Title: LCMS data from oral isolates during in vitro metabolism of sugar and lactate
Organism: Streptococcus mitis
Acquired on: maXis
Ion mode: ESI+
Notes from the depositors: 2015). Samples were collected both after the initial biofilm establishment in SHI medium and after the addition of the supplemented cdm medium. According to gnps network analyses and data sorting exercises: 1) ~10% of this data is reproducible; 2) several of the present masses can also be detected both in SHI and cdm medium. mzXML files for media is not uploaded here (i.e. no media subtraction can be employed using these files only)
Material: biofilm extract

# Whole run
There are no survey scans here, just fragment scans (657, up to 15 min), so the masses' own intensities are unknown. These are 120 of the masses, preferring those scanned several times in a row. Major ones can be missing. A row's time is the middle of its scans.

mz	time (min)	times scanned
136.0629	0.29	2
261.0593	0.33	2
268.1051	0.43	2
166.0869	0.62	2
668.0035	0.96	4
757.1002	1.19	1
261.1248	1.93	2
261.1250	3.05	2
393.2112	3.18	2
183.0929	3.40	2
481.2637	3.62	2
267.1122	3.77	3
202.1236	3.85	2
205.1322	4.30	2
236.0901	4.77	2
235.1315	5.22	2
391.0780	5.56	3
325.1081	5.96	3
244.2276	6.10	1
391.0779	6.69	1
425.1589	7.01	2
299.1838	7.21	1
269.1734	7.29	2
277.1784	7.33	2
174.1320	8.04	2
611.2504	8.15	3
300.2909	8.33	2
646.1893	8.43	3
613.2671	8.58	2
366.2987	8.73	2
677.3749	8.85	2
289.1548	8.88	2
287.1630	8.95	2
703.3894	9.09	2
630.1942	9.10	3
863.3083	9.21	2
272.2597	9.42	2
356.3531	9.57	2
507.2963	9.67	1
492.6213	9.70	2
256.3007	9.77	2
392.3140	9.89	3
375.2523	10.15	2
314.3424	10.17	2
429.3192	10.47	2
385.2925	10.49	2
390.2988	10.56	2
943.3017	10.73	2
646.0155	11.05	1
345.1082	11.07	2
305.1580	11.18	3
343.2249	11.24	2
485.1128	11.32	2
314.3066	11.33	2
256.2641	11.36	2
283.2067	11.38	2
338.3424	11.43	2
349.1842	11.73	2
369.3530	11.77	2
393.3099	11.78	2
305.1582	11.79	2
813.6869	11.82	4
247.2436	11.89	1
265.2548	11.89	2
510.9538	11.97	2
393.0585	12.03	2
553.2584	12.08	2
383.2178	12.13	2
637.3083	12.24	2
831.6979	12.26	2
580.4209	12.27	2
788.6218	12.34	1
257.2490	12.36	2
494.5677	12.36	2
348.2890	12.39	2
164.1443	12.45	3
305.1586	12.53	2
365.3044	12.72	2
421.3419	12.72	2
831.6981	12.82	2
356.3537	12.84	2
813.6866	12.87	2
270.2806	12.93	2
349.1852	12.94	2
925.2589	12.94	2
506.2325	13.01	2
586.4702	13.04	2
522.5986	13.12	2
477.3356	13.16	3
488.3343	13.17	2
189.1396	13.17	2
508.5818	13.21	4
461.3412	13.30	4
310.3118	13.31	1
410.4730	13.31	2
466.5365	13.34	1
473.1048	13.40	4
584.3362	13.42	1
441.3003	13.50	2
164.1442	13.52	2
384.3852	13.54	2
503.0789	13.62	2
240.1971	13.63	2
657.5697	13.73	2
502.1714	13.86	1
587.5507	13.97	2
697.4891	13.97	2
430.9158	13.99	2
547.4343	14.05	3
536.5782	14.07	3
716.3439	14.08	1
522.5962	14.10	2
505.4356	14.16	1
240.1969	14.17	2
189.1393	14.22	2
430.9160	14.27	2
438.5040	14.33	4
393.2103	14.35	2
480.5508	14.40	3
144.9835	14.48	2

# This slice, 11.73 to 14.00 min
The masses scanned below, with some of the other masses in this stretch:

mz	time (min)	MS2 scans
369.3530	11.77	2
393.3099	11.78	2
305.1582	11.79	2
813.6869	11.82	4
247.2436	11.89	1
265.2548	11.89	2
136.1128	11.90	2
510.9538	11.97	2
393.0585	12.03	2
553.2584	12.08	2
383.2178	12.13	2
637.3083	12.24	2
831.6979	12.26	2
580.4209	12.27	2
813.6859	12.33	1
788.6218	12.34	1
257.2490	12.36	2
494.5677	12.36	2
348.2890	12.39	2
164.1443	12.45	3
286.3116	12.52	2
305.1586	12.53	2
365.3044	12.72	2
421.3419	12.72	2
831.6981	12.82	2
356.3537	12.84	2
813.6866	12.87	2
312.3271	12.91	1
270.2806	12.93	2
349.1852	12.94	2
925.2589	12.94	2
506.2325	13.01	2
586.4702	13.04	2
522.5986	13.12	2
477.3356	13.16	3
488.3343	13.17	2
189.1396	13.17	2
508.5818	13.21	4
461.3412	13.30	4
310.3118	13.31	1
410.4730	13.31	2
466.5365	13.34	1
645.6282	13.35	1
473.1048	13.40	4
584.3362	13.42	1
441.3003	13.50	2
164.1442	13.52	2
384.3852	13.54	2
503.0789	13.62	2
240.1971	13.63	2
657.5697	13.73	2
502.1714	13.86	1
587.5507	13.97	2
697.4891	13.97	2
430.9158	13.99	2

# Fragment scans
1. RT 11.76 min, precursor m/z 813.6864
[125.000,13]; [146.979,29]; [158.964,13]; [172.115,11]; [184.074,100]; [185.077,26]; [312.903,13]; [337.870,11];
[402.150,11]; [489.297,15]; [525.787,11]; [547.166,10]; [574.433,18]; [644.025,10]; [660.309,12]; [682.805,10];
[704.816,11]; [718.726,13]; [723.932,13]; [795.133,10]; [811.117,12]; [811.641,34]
C47H94N2O6P+; most likely C47H93N2O6P as [M+H]+. No structure assigned.

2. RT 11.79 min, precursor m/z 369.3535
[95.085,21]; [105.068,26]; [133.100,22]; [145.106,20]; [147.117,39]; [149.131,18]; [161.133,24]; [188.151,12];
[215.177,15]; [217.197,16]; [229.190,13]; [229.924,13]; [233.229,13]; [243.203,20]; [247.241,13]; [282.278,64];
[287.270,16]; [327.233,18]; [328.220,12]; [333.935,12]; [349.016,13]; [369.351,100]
Ion formula probably C27H45+. This scan alone may not settle the call.

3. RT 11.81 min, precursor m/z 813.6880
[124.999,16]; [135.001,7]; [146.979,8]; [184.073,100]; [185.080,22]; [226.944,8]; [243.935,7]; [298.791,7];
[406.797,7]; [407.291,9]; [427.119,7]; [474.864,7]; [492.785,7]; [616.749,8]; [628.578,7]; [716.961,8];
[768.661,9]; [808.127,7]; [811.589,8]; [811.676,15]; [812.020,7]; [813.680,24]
Likely the lipid SM 42:2;O2 (C47H93N2O6P, [M+H]+). Estimated probability 0.74.
Annotated peaks:
- m/z 813.680 C47H94N2O6P+ precursor
- m/z 768.661 C46H91NO5P+ (loss of CH3NO)
- m/z 628.578 C38H79NO3P+

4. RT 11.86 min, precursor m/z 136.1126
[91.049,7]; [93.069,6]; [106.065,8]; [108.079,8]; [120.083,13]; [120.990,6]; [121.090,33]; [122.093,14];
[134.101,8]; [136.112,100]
Ion formula C9H14N+; adduct and structure open. Estimated probability 0.98. Class: Pyridines and derivatives. This scan alone may not settle the call.
Annotated peaks:
- m/z 136.112 C9H14N+ precursor
- m/z 108.079 C7H10N+ (loss of C2H4)
- m/z 106.065 C7H8N+ (loss of C2H6)
- m/z 93.069 C7H9+ (loss of C2H5N)

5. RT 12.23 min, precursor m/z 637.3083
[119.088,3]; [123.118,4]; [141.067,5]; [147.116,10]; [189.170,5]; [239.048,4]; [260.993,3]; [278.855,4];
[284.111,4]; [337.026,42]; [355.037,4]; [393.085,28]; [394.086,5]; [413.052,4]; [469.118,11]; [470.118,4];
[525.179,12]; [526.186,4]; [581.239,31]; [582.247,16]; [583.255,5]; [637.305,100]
Ion formula probably C33H51O8P2+. Estimated probability 0.58.
Annotated peaks:
- m/z 637.305 C33H51O8P2+ precursor
- m/z 583.255 C29H45O8P2+ (loss of C4H6)
- m/z 581.239 C29H43O8P2+ (loss of C4H8)
- m/z 525.179 C25H35O8P2+
- m/z 469.118 C21H27O8P2+
- m/z 413.052 C17H19O8P2+
- m/z 393.085 C15H23O8P2+
- m/z 147.116 C11H15+
- m/z 141.067 C4H14O3P+
- m/z 123.118 C9H15+
Possible structures for C33H50O8P2 [M+H]+ (probability):
- CC(C)(C)c1ccc(OP2(=O)OCC3(CO2)COP(=O)(Oc2ccc(C(C)(C)C)cc2C(C)(C)C)OC3)c(C(C)(C)C)c1 (0.47)
- something else (0.53)

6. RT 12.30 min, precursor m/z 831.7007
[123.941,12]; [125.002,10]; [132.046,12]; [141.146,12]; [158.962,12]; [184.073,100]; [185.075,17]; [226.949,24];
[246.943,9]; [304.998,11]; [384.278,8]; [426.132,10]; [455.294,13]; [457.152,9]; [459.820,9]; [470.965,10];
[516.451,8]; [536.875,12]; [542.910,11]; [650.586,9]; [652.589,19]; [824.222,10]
A weak lead: SM 42:0;O4, C47H97N2O8P, [M+H-H2O]+.

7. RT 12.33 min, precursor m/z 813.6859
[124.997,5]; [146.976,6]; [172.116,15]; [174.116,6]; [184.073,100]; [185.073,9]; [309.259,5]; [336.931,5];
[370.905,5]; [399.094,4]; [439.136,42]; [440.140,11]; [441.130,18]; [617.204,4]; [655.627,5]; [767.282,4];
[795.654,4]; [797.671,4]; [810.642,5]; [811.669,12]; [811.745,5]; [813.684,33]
Likely the lipid SM 42:2;O2 (C47H93N2O6P, [M+H]+). Estimated probability 0.74.
Annotated peaks:
- m/z 813.684 C47H94N2O6P+ precursor
- m/z 309.259 C23H33+
- m/z 124.997 C4HN2O3+

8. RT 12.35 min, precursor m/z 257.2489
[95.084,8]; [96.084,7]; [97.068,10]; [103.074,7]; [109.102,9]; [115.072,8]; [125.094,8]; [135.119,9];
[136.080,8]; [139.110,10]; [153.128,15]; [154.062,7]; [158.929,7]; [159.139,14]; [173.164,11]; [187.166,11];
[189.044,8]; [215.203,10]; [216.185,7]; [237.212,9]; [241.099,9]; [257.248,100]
Ion formula probably C16H33O2+.

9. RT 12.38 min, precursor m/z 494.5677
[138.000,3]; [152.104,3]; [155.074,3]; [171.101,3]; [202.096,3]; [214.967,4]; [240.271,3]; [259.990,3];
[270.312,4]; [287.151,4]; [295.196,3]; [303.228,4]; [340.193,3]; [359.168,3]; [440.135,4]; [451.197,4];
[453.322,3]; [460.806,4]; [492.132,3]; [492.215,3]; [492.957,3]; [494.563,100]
Ion formula probably C34H72N+. This scan alone may not settle the call.

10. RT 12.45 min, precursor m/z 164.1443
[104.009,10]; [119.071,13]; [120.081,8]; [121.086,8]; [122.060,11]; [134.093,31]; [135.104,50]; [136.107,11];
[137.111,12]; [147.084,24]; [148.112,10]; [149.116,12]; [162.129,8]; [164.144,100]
Ion formula C11H18N+; adduct and structure open. This scan alone may not settle the call.

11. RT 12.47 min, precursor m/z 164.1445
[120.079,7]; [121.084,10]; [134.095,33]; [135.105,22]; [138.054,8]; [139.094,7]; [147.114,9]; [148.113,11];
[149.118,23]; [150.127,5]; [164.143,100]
C11H18N+; most likely C11H17N as [M+H]+. No structure assigned. Estimated probability 0.77.
Annotated peaks:
- m/z 164.143 C11H18N+ precursor
- m/z 150.127 C10H16N+ (loss of CH2)
- m/z 148.113 C10H14N+ (loss of CH4)
- m/z 134.095 C9H12N+ (loss of C2H6)
- m/z 120.079 C8H10N+ (loss of C3H8)

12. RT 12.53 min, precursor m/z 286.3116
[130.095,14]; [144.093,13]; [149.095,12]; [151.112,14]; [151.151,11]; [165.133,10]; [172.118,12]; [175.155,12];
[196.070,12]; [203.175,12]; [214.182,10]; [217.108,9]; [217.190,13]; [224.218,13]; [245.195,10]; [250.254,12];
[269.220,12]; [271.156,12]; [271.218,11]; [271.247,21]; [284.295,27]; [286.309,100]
Ion formula probably C18H40NO+.

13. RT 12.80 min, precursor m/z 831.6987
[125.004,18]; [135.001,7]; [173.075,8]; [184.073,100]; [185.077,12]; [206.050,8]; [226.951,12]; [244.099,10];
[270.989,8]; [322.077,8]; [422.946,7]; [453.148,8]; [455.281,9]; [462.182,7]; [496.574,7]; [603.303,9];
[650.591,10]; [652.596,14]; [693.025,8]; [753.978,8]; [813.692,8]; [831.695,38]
Ion formula probably C47H96N2O7P+.
Annotated peaks:
- m/z 831.695 C47H96N2O7P+ precursor
- m/z 813.692 C47H94N2O6P+ (loss of H2O)

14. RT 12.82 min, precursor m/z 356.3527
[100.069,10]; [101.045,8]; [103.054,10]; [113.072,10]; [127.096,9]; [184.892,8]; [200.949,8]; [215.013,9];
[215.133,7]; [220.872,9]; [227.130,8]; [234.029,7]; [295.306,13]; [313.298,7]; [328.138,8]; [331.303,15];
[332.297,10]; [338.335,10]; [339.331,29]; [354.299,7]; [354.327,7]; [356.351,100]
Ion formula C22H46NO2+; adduct and structure open. This scan alone may not settle the call.

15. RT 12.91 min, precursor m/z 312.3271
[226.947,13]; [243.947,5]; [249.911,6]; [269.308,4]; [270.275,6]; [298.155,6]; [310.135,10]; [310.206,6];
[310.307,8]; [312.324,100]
Ion formula probably C20H42NO+. This scan alone may not settle the call.

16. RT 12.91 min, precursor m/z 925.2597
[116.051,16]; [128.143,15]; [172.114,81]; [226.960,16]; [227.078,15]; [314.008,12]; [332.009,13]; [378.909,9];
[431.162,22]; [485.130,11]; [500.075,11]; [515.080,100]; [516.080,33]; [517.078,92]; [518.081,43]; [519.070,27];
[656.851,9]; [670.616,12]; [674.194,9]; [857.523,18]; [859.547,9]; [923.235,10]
Fragments with one fitting formula: 128.143 C8H18N+. No formula scored well. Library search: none.

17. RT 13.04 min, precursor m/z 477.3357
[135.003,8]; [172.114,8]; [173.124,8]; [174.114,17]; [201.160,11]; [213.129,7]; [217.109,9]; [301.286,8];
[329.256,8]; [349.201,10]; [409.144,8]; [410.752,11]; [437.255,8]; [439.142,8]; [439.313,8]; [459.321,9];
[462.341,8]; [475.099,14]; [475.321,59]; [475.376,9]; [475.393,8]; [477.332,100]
Neutral losses: H2O to 459.321. Ranked ion formulas (unconfirmed): C27H45N2O5+ 0.26. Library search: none.

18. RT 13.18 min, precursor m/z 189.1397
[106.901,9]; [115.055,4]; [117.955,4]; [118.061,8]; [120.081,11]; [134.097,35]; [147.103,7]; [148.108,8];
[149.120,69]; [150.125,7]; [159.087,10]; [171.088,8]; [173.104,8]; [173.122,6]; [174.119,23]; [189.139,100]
C12H17N2+; most likely C12H16N2 as [M+H]+. No structure assigned. This scan alone may not settle the call. Estimated probability 0.83.
Annotated peaks:
- m/z 189.139 C12H17N2+ precursor
- m/z 134.097 C9H12N+ (loss of C3H5N)
- m/z 120.081 C8H10N+ (loss of C4H7N)
- m/z 115.055 C9H7+ (loss of C3H10N2)

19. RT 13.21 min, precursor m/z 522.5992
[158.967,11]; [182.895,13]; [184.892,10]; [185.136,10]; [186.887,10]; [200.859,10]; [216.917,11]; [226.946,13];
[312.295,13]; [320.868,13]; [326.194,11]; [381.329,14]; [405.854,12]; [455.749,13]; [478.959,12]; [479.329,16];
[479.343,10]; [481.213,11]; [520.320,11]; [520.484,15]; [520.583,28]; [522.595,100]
Ion formula probably C36H76N+. Some main peaks are unassigned, so the spectrum may be mixed.

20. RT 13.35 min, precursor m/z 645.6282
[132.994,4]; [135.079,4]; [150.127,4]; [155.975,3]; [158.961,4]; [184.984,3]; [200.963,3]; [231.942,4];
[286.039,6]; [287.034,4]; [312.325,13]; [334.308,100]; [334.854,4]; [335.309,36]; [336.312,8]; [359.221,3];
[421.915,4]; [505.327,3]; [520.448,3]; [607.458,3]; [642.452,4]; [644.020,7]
Ranked ion formulas (unconfirmed): C42H81N2O2+ 0.09. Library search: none.

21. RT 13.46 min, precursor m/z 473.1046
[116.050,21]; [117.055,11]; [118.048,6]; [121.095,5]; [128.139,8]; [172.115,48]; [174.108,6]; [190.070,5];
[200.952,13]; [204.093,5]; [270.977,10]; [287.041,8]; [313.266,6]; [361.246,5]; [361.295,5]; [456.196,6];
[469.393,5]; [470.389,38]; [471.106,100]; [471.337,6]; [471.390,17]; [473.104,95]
Fragments with one fitting formula: 121.095 C4H13N2O2+, 118.048 C4H8NO3+. No formula scored well. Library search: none.

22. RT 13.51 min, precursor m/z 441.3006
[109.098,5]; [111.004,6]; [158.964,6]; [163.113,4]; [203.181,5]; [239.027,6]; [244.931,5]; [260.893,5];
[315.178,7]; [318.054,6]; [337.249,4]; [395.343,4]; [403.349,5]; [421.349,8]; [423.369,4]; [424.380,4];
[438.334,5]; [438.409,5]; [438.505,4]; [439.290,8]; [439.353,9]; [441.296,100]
Ion formula probably C26H42NaO4+. This ion alone may not settle the call.

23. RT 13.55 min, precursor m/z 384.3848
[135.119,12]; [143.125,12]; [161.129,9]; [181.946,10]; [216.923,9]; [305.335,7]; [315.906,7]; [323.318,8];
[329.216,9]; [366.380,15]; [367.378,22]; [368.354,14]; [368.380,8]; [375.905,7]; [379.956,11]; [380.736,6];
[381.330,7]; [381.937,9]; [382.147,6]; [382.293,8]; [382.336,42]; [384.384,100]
Ion formula C24H50NO2+; adduct and structure open. This scan alone may not settle the call.

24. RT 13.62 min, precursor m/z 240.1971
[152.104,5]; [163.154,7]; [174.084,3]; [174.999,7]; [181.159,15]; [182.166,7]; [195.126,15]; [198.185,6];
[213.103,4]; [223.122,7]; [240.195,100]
Ion formula probably C14H26NO2+. This scan alone may not settle the call.

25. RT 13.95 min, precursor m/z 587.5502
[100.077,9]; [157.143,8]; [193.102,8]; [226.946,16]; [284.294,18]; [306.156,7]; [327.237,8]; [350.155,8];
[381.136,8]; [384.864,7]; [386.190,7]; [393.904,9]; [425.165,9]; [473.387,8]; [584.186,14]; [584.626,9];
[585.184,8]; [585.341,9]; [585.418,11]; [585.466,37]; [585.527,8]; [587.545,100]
Fragments with one fitting formula: 157.143 C7H17N4+, 100.077 C5H10NO+. No formula scored well. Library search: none.

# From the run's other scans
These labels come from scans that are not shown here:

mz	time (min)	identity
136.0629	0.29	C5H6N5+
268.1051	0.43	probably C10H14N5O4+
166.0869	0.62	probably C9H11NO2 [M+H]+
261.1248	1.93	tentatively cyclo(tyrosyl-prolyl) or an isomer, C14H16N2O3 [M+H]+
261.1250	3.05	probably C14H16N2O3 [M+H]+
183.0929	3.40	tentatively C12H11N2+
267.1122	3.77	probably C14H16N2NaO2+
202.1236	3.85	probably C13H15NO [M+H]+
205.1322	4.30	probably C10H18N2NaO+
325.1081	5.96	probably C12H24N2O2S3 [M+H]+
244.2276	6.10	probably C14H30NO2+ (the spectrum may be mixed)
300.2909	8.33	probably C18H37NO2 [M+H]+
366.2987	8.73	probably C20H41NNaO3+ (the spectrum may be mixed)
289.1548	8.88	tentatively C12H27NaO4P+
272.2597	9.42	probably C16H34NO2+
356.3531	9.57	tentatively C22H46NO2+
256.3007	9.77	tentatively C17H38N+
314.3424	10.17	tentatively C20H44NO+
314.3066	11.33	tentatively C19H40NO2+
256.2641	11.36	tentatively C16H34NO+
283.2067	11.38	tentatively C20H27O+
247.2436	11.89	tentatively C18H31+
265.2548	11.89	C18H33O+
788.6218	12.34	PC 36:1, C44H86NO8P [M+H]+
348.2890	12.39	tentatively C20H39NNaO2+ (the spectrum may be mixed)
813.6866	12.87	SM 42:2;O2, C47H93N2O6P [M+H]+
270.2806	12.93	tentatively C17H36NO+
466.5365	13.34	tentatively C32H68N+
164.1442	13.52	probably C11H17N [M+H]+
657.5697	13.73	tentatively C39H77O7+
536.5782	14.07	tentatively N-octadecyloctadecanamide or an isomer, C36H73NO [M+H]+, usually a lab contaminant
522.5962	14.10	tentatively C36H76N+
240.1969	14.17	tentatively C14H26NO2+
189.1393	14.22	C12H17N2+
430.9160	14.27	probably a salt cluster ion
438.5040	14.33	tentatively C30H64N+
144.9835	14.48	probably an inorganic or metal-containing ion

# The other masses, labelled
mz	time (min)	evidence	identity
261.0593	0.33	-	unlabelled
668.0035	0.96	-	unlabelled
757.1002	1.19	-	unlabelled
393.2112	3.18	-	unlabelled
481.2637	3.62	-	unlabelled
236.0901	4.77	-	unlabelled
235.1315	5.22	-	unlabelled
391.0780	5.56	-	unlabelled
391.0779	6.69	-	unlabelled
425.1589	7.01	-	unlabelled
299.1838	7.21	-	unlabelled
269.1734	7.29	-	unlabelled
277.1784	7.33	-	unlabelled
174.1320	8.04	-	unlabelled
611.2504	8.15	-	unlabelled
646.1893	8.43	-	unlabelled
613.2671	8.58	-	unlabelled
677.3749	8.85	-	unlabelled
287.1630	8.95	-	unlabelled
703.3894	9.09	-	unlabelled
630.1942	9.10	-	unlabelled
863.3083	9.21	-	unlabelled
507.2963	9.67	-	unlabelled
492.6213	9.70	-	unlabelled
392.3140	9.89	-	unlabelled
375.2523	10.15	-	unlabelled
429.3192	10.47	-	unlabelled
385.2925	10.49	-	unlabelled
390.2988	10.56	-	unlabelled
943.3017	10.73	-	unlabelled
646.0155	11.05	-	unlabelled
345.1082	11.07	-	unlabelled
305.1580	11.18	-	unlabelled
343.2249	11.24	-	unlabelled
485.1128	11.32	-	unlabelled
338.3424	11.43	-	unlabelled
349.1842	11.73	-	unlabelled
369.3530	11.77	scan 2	tentatively C27H45+
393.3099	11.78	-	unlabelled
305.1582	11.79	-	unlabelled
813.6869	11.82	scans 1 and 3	likely SM 42:2;O2, C47H93N2O6P [M+H]+
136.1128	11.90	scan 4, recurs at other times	probably C9H14N+ (perhaps background, or a peak's tail)
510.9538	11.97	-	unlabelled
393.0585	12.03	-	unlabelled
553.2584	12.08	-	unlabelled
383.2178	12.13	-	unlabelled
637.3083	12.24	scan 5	tentatively C33H51O8P2+
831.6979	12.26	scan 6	tentatively SM 42:0;O4, C47H97N2O8P [M+H-H2O]+
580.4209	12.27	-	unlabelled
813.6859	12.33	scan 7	likely SM 42:2;O2, C47H93N2O6P [M+H]+
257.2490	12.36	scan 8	tentatively C16H33O2+
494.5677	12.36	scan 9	tentatively C34H72N+
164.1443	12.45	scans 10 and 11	probably C11H17N [M+H]+
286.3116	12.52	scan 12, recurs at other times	tentatively C18H40NO+ (perhaps background, or a peak's tail)
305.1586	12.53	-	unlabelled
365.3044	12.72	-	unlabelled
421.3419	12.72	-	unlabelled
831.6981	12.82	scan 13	tentatively C47H96N2O7P+
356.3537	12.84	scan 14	probably C22H46NO2+
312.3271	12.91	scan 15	tentatively C20H42NO+
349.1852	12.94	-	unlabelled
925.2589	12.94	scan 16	unlabelled
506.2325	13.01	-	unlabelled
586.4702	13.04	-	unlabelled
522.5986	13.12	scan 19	tentatively C36H76N+ (the spectrum may be mixed)
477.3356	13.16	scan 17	unlabelled
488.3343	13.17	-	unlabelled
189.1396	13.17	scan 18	probably C12H16N2 [M+H]+
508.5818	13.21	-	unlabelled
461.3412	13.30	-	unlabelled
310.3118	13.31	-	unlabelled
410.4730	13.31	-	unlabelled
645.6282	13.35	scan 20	unlabelled
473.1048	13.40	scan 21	unlabelled
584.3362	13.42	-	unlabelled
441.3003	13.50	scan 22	tentatively C26H42NaO4+
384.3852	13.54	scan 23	probably C24H50NO2+
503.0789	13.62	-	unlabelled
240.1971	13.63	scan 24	tentatively C14H26NO2+
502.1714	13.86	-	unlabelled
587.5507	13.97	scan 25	unlabelled
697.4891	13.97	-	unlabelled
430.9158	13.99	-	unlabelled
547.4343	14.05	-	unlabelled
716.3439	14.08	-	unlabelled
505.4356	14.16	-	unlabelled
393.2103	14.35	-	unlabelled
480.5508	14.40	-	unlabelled